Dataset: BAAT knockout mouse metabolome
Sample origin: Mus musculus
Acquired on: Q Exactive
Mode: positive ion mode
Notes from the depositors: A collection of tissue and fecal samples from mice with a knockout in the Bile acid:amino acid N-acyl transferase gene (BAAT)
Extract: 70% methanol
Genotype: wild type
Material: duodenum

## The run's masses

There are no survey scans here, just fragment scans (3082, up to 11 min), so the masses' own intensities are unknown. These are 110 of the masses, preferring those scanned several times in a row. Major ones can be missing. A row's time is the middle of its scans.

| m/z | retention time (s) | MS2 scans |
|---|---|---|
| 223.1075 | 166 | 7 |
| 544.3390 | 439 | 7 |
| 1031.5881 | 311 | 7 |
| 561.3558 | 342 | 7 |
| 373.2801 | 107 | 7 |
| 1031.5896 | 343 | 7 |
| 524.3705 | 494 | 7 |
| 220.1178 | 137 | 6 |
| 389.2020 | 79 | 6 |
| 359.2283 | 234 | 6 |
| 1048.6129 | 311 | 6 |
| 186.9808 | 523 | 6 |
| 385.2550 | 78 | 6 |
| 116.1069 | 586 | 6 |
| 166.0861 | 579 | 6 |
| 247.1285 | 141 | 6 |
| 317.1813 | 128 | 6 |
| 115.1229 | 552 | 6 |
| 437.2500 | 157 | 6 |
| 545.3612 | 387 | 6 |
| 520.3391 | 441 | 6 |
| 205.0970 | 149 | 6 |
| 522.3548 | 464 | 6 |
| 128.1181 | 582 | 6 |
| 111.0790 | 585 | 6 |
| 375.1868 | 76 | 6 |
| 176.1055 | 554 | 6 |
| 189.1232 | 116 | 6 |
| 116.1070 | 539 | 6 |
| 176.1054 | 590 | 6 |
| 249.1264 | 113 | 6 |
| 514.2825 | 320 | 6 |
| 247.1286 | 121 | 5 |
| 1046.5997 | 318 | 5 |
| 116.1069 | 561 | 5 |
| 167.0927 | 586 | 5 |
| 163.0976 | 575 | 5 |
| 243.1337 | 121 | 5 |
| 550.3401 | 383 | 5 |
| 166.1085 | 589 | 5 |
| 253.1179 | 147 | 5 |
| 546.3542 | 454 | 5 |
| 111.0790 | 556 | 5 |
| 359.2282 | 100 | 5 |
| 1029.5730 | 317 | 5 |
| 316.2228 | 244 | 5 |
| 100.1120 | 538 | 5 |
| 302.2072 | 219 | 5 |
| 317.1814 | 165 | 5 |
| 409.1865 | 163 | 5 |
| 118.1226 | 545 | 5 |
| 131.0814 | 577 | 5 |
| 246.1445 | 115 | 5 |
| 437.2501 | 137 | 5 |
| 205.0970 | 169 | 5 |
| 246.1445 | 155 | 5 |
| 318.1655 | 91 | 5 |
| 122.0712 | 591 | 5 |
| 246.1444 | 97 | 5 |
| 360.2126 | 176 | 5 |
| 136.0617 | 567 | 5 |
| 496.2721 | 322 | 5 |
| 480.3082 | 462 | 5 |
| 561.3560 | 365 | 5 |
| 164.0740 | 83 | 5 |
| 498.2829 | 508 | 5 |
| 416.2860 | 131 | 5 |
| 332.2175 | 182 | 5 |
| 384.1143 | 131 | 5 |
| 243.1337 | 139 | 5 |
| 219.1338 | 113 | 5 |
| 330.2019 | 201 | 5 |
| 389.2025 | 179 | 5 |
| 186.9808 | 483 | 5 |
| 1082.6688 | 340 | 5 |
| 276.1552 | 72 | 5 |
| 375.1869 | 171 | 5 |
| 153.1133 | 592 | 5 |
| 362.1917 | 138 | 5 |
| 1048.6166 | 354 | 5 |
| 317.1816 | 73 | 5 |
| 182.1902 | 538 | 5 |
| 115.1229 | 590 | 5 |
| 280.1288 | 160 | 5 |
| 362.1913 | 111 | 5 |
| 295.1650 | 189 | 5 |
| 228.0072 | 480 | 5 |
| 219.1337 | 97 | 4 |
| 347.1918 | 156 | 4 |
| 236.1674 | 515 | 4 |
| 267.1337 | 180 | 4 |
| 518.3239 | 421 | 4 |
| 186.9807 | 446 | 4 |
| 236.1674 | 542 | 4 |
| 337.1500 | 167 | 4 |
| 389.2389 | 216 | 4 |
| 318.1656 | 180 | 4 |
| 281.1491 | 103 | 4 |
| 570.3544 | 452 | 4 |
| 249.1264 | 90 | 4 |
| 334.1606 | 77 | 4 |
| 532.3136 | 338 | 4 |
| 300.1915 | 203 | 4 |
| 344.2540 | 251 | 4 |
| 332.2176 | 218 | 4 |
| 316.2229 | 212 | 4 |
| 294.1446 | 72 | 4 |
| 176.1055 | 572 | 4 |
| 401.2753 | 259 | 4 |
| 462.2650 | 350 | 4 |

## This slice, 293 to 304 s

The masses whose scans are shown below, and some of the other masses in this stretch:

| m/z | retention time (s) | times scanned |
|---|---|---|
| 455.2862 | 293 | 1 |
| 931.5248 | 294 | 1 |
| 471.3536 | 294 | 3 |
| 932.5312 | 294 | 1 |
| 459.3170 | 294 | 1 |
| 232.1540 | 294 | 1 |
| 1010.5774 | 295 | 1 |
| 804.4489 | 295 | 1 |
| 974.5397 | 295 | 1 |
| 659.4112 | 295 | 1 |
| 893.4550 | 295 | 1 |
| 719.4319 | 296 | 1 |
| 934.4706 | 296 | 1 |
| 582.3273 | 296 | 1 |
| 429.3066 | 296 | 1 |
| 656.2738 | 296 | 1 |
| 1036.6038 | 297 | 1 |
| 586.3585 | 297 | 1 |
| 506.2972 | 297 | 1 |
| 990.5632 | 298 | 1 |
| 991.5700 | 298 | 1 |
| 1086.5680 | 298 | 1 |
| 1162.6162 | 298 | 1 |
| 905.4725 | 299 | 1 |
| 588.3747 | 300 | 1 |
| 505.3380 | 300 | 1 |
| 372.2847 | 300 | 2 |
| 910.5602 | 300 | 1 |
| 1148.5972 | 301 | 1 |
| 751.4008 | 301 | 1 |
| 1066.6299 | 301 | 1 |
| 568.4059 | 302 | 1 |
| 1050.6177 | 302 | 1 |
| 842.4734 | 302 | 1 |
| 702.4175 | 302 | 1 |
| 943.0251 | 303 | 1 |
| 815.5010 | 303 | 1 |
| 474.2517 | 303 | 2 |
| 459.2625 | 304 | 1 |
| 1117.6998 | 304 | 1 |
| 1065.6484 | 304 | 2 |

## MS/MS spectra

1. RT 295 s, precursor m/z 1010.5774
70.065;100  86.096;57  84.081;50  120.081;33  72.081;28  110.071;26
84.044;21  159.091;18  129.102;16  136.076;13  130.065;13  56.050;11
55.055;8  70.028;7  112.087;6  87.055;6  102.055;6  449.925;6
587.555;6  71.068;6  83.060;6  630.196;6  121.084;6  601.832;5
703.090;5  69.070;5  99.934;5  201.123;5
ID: Fragments with one fitting formula: 159.091 C10H11N2+, 136.076 C8H10NO+, 130.065 C9H8N+, 129.102 C6H13N2O+, 120.081 C8H10N+, 112.087 C5H10N3+, 110.071 C5H8N3+, 102.055 C4H8NO2+, 87.055 C3H7N2O+, 86.096 C5H12N+, 84.081 C5H10N+, 84.044 C4H6NO+, 83.060 C4H7N2+, 72.081 C4H10N+, 70.065 C4H8N+, 70.028 C3H4NO+, 69.070 C5H9+, 56.050 C3H6N+, 55.055 C4H7+. Possible markers: 159.091 (tryptophan immonium), 120.081 (phenylalanine immonium), 110.071 (histidine immonium).

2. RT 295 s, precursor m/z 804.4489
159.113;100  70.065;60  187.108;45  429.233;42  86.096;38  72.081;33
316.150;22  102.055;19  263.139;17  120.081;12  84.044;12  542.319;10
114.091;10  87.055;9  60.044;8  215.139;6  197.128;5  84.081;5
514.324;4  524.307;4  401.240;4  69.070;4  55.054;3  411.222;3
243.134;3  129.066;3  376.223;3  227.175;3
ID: Ion formula probably C39H62N7O11+. (p = 0.69).
Assigned peaks:
542.319: C25H44N5O8+
316.150: C13H22N3O6+
263.139: C14H19N2O3+
215.139: C10H19N2O3+
197.128: C10H17N2O2+
187.108: C8H15N2O3+
159.113: C7H15N2O2+
120.081: C8H10N+
114.091: C6H12NO+
102.055: C4H8NO2+
87.055: C3H7N2O+
86.096: C5H12N+
84.081: C5H10N+
84.044: C4H6NO+
72.081: C4H10N+
70.065: C4H8N+
60.044: C2H6NO+
Structure candidates for C39H61N7O11 [M+H]+, most likely first:
0.12 CCC(C)C(NC(=O)C(CCC(=O)O)NC(=O)C(NC(=O)C(N)CO)C(C)C)C(=O)NC(C(=O)N1CCCC1C(=O)NC(Cc1ccccc1)C(=O)O)C(C)CC (in silico)
0.88 none of these

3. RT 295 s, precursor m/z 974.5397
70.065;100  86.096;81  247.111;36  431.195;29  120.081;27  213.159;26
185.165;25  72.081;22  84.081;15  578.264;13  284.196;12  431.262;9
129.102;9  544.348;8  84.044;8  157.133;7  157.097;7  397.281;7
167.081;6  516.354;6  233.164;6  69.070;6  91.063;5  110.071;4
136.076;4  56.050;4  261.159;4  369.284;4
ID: Fragments with one fitting formula: 167.081 C8H11N2O2+, 157.133 C8H17N2O+, 157.097 C7H13N2O2+, 129.102 C6H13N2O+, 120.081 C8H10N+, 86.096 C5H12N+, 84.081 C5H10N+, 84.044 C4H6NO+, 72.081 C4H10N+, 70.065 C4H8N+, 69.070 C5H9+. Possible markers: 120.081 (phenylalanine immonium), 86.096 (leucine or isoleucine immonium), 70.065 (proline immonium).

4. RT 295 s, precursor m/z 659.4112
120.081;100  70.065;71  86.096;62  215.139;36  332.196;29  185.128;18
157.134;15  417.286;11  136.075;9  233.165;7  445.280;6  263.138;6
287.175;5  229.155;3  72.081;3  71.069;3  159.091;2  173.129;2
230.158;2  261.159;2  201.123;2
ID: Ion formula probably C34H55N6O7+. (p = 0.54).
Assigned peaks:
445.280: C24H37N4O4+
332.196: C18H26N3O3+
287.175: C17H23N2O2+
233.165: C14H21N2O+
215.139: C10H19N2O3+
185.128: C9H17N2O2+
157.134: C8H17N2O+
136.075: C8H10NO+
120.081: C8H10N+
86.096: C5H12N+
70.065: C4H8N+

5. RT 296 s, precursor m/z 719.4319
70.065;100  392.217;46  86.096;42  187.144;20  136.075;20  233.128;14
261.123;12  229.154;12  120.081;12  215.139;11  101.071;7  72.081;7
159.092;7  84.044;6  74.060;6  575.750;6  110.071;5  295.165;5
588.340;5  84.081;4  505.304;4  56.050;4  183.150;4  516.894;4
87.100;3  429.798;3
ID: Ion C36H59N6O9+, likely [M+H]+ of C36H58N6O9; structure open. (p = 0.90).
Assigned peaks:
392.217: C20H30N3O5+
295.165: C15H23N2O4+
261.123: C14H17N2O3+
233.128: C13H17N2O2+
229.154: C11H21N2O3+
215.139: C10H19N2O3+
187.144: C9H19N2O2+
159.092: C10H11N2+
136.075: C8H10NO+
120.081: C8H10N+
110.071: C5H8N3+
101.071: C4H9N2O+
86.096: C5H12N+
84.081: C5H10N+
84.044: C4H6NO+
74.060: C3H8NO+
72.081: C4H10N+
70.065: C4H8N+
56.050: C3H6N+

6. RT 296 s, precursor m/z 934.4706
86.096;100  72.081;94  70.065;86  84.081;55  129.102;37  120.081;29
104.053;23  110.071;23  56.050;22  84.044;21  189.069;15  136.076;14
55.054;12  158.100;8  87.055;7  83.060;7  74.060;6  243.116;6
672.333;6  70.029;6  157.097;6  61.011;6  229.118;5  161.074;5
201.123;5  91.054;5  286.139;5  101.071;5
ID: Fragments with one fitting formula: 157.097 C7H13N2O2+, 136.076 C8H10NO+, 129.102 C6H13N2O+, 120.081 C8H10N+, 110.071 C5H8N3+, 91.054 C7H7+, 87.055 C3H7N2O+, 86.096 C5H12N+, 84.081 C5H10N+, 84.044 C4H6NO+, 83.060 C4H7N2+, 74.060 C3H8NO+, 72.081 C4H10N+, 70.065 C4H8N+, 70.029 C3H4NO+, 56.050 C3H6N+, 55.054 C4H7+. Possible markers: 120.081 (phenylalanine immonium), 110.071 (histidine immonium), 86.096 (leucine or isoleucine immonium).

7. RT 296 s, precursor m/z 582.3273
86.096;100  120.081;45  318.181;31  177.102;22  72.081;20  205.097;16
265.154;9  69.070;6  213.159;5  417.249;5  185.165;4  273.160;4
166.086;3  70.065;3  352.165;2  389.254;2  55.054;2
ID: Ion C31H44N5O6+, likely [M+H]+ of C31H43N5O6; structure open. (p = 1.00).
Assigned peaks:
417.249: C22H33N4O4+ loss of C9H11NO2
318.181: C17H24N3O3+
265.154: C14H21N2O3+
213.159: C11H21N2O2+
205.097: C11H13N2O2+
185.165: C10H21N2O+
177.102: C10H13N2O+
120.081: C8H10N+
86.096: C5H12N+
72.081: C4H10N+
69.070: C5H9+
Structure candidates for C31H43N5O6 [M+H]+, most likely first:
0.20 CCC(C)C(NC(=O)C(Cc1ccccc1)NC(=O)CN)C(=O)NC(C(=O)NC(Cc1ccccc1)C(=O)O)C(C)C (in silico)
0.80 none of these

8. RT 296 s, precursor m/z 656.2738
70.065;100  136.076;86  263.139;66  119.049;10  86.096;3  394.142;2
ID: Ion formula C32H42N5O8S+; adduct and structure open. (p = 0.97).
Assigned peaks:
263.139: C14H19N2O3+
136.076: C8H10NO+
119.049: C8H7O+
70.065: C4H8N+

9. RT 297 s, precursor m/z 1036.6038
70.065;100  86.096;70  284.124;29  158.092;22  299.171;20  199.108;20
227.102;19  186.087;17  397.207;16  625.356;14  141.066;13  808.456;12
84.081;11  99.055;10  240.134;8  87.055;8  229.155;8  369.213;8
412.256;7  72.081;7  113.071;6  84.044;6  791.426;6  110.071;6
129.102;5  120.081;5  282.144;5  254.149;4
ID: Fragments with one fitting formula: 158.092 C6H12N3O2+, 141.066 C6H9N2O2+, 129.102 C6H13N2O+, 120.081 C8H10N+, 113.071 C5H9N2O+, 110.071 C5H8N3+, 99.055 C4H7N2O+, 87.055 C3H7N2O+, 86.096 C5H12N+, 84.081 C5H10N+, 84.044 C4H6NO+, 72.081 C4H10N+, 70.065 C4H8N+. Possible markers: 86.096 (leucine or isoleucine immonium), 70.065 (proline immonium).

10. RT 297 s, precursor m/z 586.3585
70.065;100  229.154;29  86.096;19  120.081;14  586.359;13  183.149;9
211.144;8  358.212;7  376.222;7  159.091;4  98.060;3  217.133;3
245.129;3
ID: Ion C31H48N5O6+, likely [M+H]+ of C31H47N5O6; structure open. (p = 0.99).
Assigned peaks:
586.359: C31H48N5O6+ precursor
376.222: C20H30N3O4+
358.212: C20H28N3O3+
229.154: C11H21N2O3+
211.144: C11H19N2O2+
183.149: C10H19N2O+
120.081: C8H10N+
86.096: C5H12N+
70.065: C4H8N+

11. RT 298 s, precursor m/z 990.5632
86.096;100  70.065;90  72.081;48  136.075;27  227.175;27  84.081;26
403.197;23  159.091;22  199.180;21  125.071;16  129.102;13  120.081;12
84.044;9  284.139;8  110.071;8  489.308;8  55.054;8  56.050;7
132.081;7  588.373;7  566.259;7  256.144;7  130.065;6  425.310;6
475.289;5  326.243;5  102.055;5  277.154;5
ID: Ion C51H76N9O11+, likely [M+H]+ of C51H75N9O11; structure open. (p = 0.90). Class: Polypeptides.
Assigned peaks:
475.289: C24H43O9+
326.243: C17H32N3O3+
284.139: C16H18N3O2+
277.154: C15H21N2O3+
256.144: C15H18N3O+
227.175: C12H23N2O2+
199.180: C11H23N2O+
159.091: C10H11N2+
136.075: C8H10NO+
132.081: C9H10N+
130.065: C9H8N+
129.102: C6H13N2O+
125.071: C6H9N2O+
120.081: C8H10N+
110.071: C5H8N3+
102.055: C4H8NO2+
86.096: C5H12N+
84.081: C5H10N+
84.044: C4H6NO+
72.081: C4H10N+
70.065: C4H8N+
56.050: C3H6N+
55.054: C4H7+

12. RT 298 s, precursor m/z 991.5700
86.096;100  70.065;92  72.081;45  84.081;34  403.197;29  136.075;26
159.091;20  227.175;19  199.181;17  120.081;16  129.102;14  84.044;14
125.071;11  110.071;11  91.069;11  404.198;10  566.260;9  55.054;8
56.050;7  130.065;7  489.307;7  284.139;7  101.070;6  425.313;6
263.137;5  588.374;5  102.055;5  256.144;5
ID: Ion C51H76N9O11+, likely [M+H]+ of C51H75N9O11; structure open. The selected precursor is its M+1 isotope peak. (p = 0.84)

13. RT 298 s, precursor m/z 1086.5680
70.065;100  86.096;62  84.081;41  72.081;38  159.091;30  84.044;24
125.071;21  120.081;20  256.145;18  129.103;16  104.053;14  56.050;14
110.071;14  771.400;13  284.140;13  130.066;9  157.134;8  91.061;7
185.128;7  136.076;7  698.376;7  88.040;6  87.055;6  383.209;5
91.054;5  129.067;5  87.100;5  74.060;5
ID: Fragments with one fitting formula: 159.091 C10H11N2+, 136.076 C8H10NO+, 130.066 C9H8N+, 129.103 C6H13N2O+, 125.071 C6H9N2O+, 120.081 C8H10N+, 110.071 C5H8N3+, 91.054 C7H7+, 88.040 C3H6NO2+, 87.055 C3H7N2O+, 86.096 C5H12N+, 84.081 C5H10N+, 84.044 C4H6NO+, 72.081 C4H10N+, 70.065 C4H8N+, 56.050 C3H6N+. Possible markers: 159.091 (tryptophan immonium), 120.081 (phenylalanine immonium), 86.096 (leucine or isoleucine immonium).

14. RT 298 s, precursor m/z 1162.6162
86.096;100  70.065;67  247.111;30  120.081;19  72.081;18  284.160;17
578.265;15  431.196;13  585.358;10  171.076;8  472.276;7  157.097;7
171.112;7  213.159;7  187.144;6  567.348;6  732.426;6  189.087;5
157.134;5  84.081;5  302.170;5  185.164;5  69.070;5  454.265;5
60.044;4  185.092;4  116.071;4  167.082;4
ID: Fragments with one fitting formula: 171.112 C8H15N2O2+, 171.076 C7H11N2O3+, 157.134 C8H17N2O+, 157.097 C7H13N2O2+, 120.081 C8H10N+, 86.096 C5H12N+, 72.081 C4H10N+, 70.065 C4H8N+. Possible markers: 120.081 (phenylalanine immonium), 86.096 (leucine or isoleucine immonium), 70.065 (proline immonium).

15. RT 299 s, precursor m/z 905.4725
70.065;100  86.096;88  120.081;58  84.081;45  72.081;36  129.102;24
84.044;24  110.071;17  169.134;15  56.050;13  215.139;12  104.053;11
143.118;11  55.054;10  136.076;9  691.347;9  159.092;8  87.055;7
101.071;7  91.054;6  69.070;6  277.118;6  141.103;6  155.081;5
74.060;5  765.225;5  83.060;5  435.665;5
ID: Fragments with one fitting formula: 169.134 C9H17N2O+, 159.092 C10H11N2+, 155.081 C7H11N2O2+, 143.118 C7H15N2O+, 141.103 C7H13N2O+, 136.076 C8H10NO+, 129.102 C6H13N2O+, 120.081 C8H10N+, 110.071 C5H8N3+, 101.071 C4H9N2O+, 91.054 C7H7+, 87.055 C3H7N2O+, 86.096 C5H12N+, 84.081 C5H10N+, 84.044 C4H6NO+, 74.060 C3H8NO+, 72.081 C4H10N+, 70.065 C4H8N+, 69.070 C5H9+, 56.050 C3H6N+, 55.054 C4H7+. Possible markers: 120.081 (phenylalanine immonium), 110.071 (histidine immonium), 86.096 (leucine or isoleucine immonium).

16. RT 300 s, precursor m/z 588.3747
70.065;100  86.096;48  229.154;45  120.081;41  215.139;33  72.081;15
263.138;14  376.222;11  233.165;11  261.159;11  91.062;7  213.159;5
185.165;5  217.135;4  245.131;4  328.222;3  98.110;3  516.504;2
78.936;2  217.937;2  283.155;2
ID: Ion C31H50N5O6+, likely [M+H]+ of C31H49N5O6; structure open. (p = 0.72).
Assigned peaks:
376.222: C20H30N3O4+
263.138: C14H19N2O3+
261.159: C15H21N2O2+
233.165: C14H21N2O+
229.154: C11H21N2O3+
215.139: C10H19N2O3+
213.159: C11H21N2O2+
185.165: C10H21N2O+
120.081: C8H10N+
86.096: C5H12N+
72.081: C4H10N+
70.065: C4H8N+

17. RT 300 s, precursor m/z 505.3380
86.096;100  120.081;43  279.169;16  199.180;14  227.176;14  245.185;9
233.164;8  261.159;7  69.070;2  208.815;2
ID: Tentatively CC(C)CC(N)C(=O)NC(CC(C)C)C(=O)NC(CC(C)C)C(=O)NC(Cc1ccccc1)C(=O)O or a related isomer (C27H44N4O5, [M+H]+). (p = 0.52).
Assigned peaks:
279.169: C15H23N2O3+
261.159: C15H21N2O2+
245.185: C12H25N2O3+
233.164: C14H21N2O+
227.176: C12H23N2O2+
199.180: C11H23N2O+
120.081: C8H10N+
86.096: C5H12N+
Structure candidates for C27H44N4O5 [M+H]+, most likely first:
0.16 CC(C)CC(N)C(=O)NC(CC(C)C)C(=O)NC(CC(C)C)C(=O)NC(Cc1ccccc1)C(=O)O
0.06 CCC(C)C(N)C(=O)NC(C(=O)NC(C(=O)NC(Cc1ccccc1)C(=O)O)C(C)CC)C(C)CC
0.78 none of these

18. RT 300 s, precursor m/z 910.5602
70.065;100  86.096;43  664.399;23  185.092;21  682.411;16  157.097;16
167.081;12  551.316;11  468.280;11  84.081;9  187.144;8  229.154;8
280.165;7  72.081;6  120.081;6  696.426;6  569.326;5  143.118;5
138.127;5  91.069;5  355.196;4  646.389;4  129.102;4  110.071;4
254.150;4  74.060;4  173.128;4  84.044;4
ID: Fragments with one fitting formula: 167.081 C8H11N2O2+, 157.097 C7H13N2O2+, 120.081 C8H10N+, 86.096 C5H12N+, 84.081 C5H10N+, 72.081 C4H10N+, 70.065 C4H8N+. Possible markers: 86.096 (leucine or isoleucine immonium), 70.065 (proline immonium).

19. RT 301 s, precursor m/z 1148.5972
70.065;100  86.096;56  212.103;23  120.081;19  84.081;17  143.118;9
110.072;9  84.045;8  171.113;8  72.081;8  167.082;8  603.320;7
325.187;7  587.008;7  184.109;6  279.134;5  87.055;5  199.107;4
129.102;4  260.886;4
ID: Fragments with one fitting formula: 171.113 C8H15N2O2+, 167.082 C8H11N2O2+, 143.118 C7H15N2O+, 120.081 C8H10N+, 86.096 C5H12N+, 84.081 C5H10N+, 84.045 C4H6NO+, 72.081 C4H10N+, 70.065 C4H8N+. Possible markers: 120.081 (phenylalanine immonium), 86.096 (leucine or isoleucine immonium), 84.081 (lysine or pipecolate immonium).

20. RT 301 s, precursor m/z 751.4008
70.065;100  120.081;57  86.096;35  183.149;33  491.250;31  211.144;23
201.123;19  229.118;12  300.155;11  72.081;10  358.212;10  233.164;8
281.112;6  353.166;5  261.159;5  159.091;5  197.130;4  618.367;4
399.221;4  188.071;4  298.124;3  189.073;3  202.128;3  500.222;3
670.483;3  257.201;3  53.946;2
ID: Ion C39H55N6O9+, likely [M+H]+ of C39H54N6O9; structure open. (p = 0.98).
Assigned peaks:
491.250: C24H35N4O7+
358.212: C20H28N3O3+
353.166: C12H25N4O8+
300.155: C13H22N3O5+
281.112: C13H17N2O5+
261.159: C15H21N2O2+
233.164: C14H21N2O+
229.118: C10H17N2O4+
211.144: C11H19N2O2+
201.123: C9H17N2O3+
183.149: C10H19N2O+
159.091: C10H11N2+
120.081: C8H10N+
86.096: C5H12N+
72.081: C4H10N+
70.065: C4H8N+
Structure candidates for C39H54N6O9 [M+H]+, most likely first:
0.07 CC(C)CC(NC(=O)C1CCCN1C(=O)C(CC(C)C)NC(=O)C(N)Cc1ccccc1)C(=O)NC(Cc1ccccc1)C(=O)NC(CC(=O)O)C(=O)O (in silico)
0.03 CCC(C)C(NC(=O)C1CCCN1C(=O)C(NC(=O)C(N)Cc1ccccc1)C(C)CC)C(=O)NC(Cc1ccccc1)C(=O)NC(CC(=O)O)C(=O)O (in silico)
0.03 CCC(C)C(NC(=O)C(N)Cc1ccccc1)C(=O)N1CCCC1C(=O)NC(CC(C)C)C(=O)NC(Cc1ccccc1)C(=O)NC(CC(=O)O)C(=O)O (in silico)
0.87 none of these

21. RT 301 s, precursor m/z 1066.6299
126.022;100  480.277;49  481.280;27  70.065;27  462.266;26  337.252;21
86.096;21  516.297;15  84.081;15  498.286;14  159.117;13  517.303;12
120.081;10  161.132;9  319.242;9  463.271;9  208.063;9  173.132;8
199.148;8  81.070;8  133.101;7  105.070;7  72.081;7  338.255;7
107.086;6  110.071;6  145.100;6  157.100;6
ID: Ion formula probably C58H84N9O10+. This ion alone may not settle the call. (p = 0.66).
Assigned peaks:
480.277: C18H38N7O8+
337.252: C24H33O+
319.242: C24H31+
199.148: C15H19+
173.132: C13H17+
161.132: C12H17+
159.117: C12H15+
157.100: C12H13+
145.100: C11H13+
133.101: C10H13+
120.081: C8H10N+
110.071: C5H8N3+
107.086: C8H11+
105.070: C8H9+
86.096: C5H12N+
84.081: C5H10N+
81.070: C6H9+
72.081: C4H10N+
70.065: C4H8N+

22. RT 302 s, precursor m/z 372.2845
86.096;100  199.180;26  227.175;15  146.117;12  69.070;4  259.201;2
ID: Ion C19H38N3O4+, likely [M+H]+ of C19H37N3O4; structure open. (p = 0.99).
Assigned peaks:
227.175: C12H23N2O2+ loss of C7H15NO2
199.180: C11H23N2O+ loss of C8H15NO3
146.117: C7H16NO2+
86.096: C5H12N+
69.070: C5H9+

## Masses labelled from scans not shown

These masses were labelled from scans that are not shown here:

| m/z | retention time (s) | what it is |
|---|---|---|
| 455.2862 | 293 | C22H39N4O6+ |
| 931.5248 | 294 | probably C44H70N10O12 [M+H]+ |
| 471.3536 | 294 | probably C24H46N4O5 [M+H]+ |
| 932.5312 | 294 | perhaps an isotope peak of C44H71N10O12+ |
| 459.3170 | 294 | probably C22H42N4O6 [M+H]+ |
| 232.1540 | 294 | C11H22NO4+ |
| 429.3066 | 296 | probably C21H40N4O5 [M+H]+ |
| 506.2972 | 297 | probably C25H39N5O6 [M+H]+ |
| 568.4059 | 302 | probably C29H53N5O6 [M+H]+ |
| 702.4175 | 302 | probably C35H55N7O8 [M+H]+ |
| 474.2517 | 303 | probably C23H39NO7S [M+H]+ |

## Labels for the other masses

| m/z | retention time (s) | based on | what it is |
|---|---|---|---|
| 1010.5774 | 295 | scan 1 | unknown |
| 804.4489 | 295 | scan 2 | tentatively C39H62N7O11+ |
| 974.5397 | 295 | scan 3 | unknown |
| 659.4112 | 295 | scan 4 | tentatively C34H55N6O7+ |
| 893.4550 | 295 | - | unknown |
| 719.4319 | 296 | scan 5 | probably C36H58N6O9 [M+H]+ |
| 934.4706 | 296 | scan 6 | unknown |
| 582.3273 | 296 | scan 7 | probably C31H43N5O6 [M+H]+ |
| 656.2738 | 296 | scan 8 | C32H42N5O8S+ |
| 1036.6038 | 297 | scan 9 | unknown |
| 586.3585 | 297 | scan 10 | probably C31H47N5O6 [M+H]+ |
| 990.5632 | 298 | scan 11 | probably C51H75N9O11 [M+H]+ |
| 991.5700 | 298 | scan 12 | perhaps an isotope peak of C51H76N9O11+ |
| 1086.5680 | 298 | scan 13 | unknown |
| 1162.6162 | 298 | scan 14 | unknown |
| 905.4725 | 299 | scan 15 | unknown |
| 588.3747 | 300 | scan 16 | probably C31H49N5O6 [M+H]+ |
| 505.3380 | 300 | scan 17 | tentatively CC(C)CC(N)C(=O)NC(CC(C)C)C(=O)NC(CC(C)C)C(=O)NC(Cc1ccccc1)C(=O)O or an isomer, C27H44N4O5 [M+H]+ |
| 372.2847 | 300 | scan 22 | probably C19H37N3O4 [M+H]+ |
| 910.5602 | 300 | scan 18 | unknown |
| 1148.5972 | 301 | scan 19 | unknown |
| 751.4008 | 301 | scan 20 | probably C39H54N6O9 [M+H]+ |
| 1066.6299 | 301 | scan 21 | tentatively C58H84N9O10+ |
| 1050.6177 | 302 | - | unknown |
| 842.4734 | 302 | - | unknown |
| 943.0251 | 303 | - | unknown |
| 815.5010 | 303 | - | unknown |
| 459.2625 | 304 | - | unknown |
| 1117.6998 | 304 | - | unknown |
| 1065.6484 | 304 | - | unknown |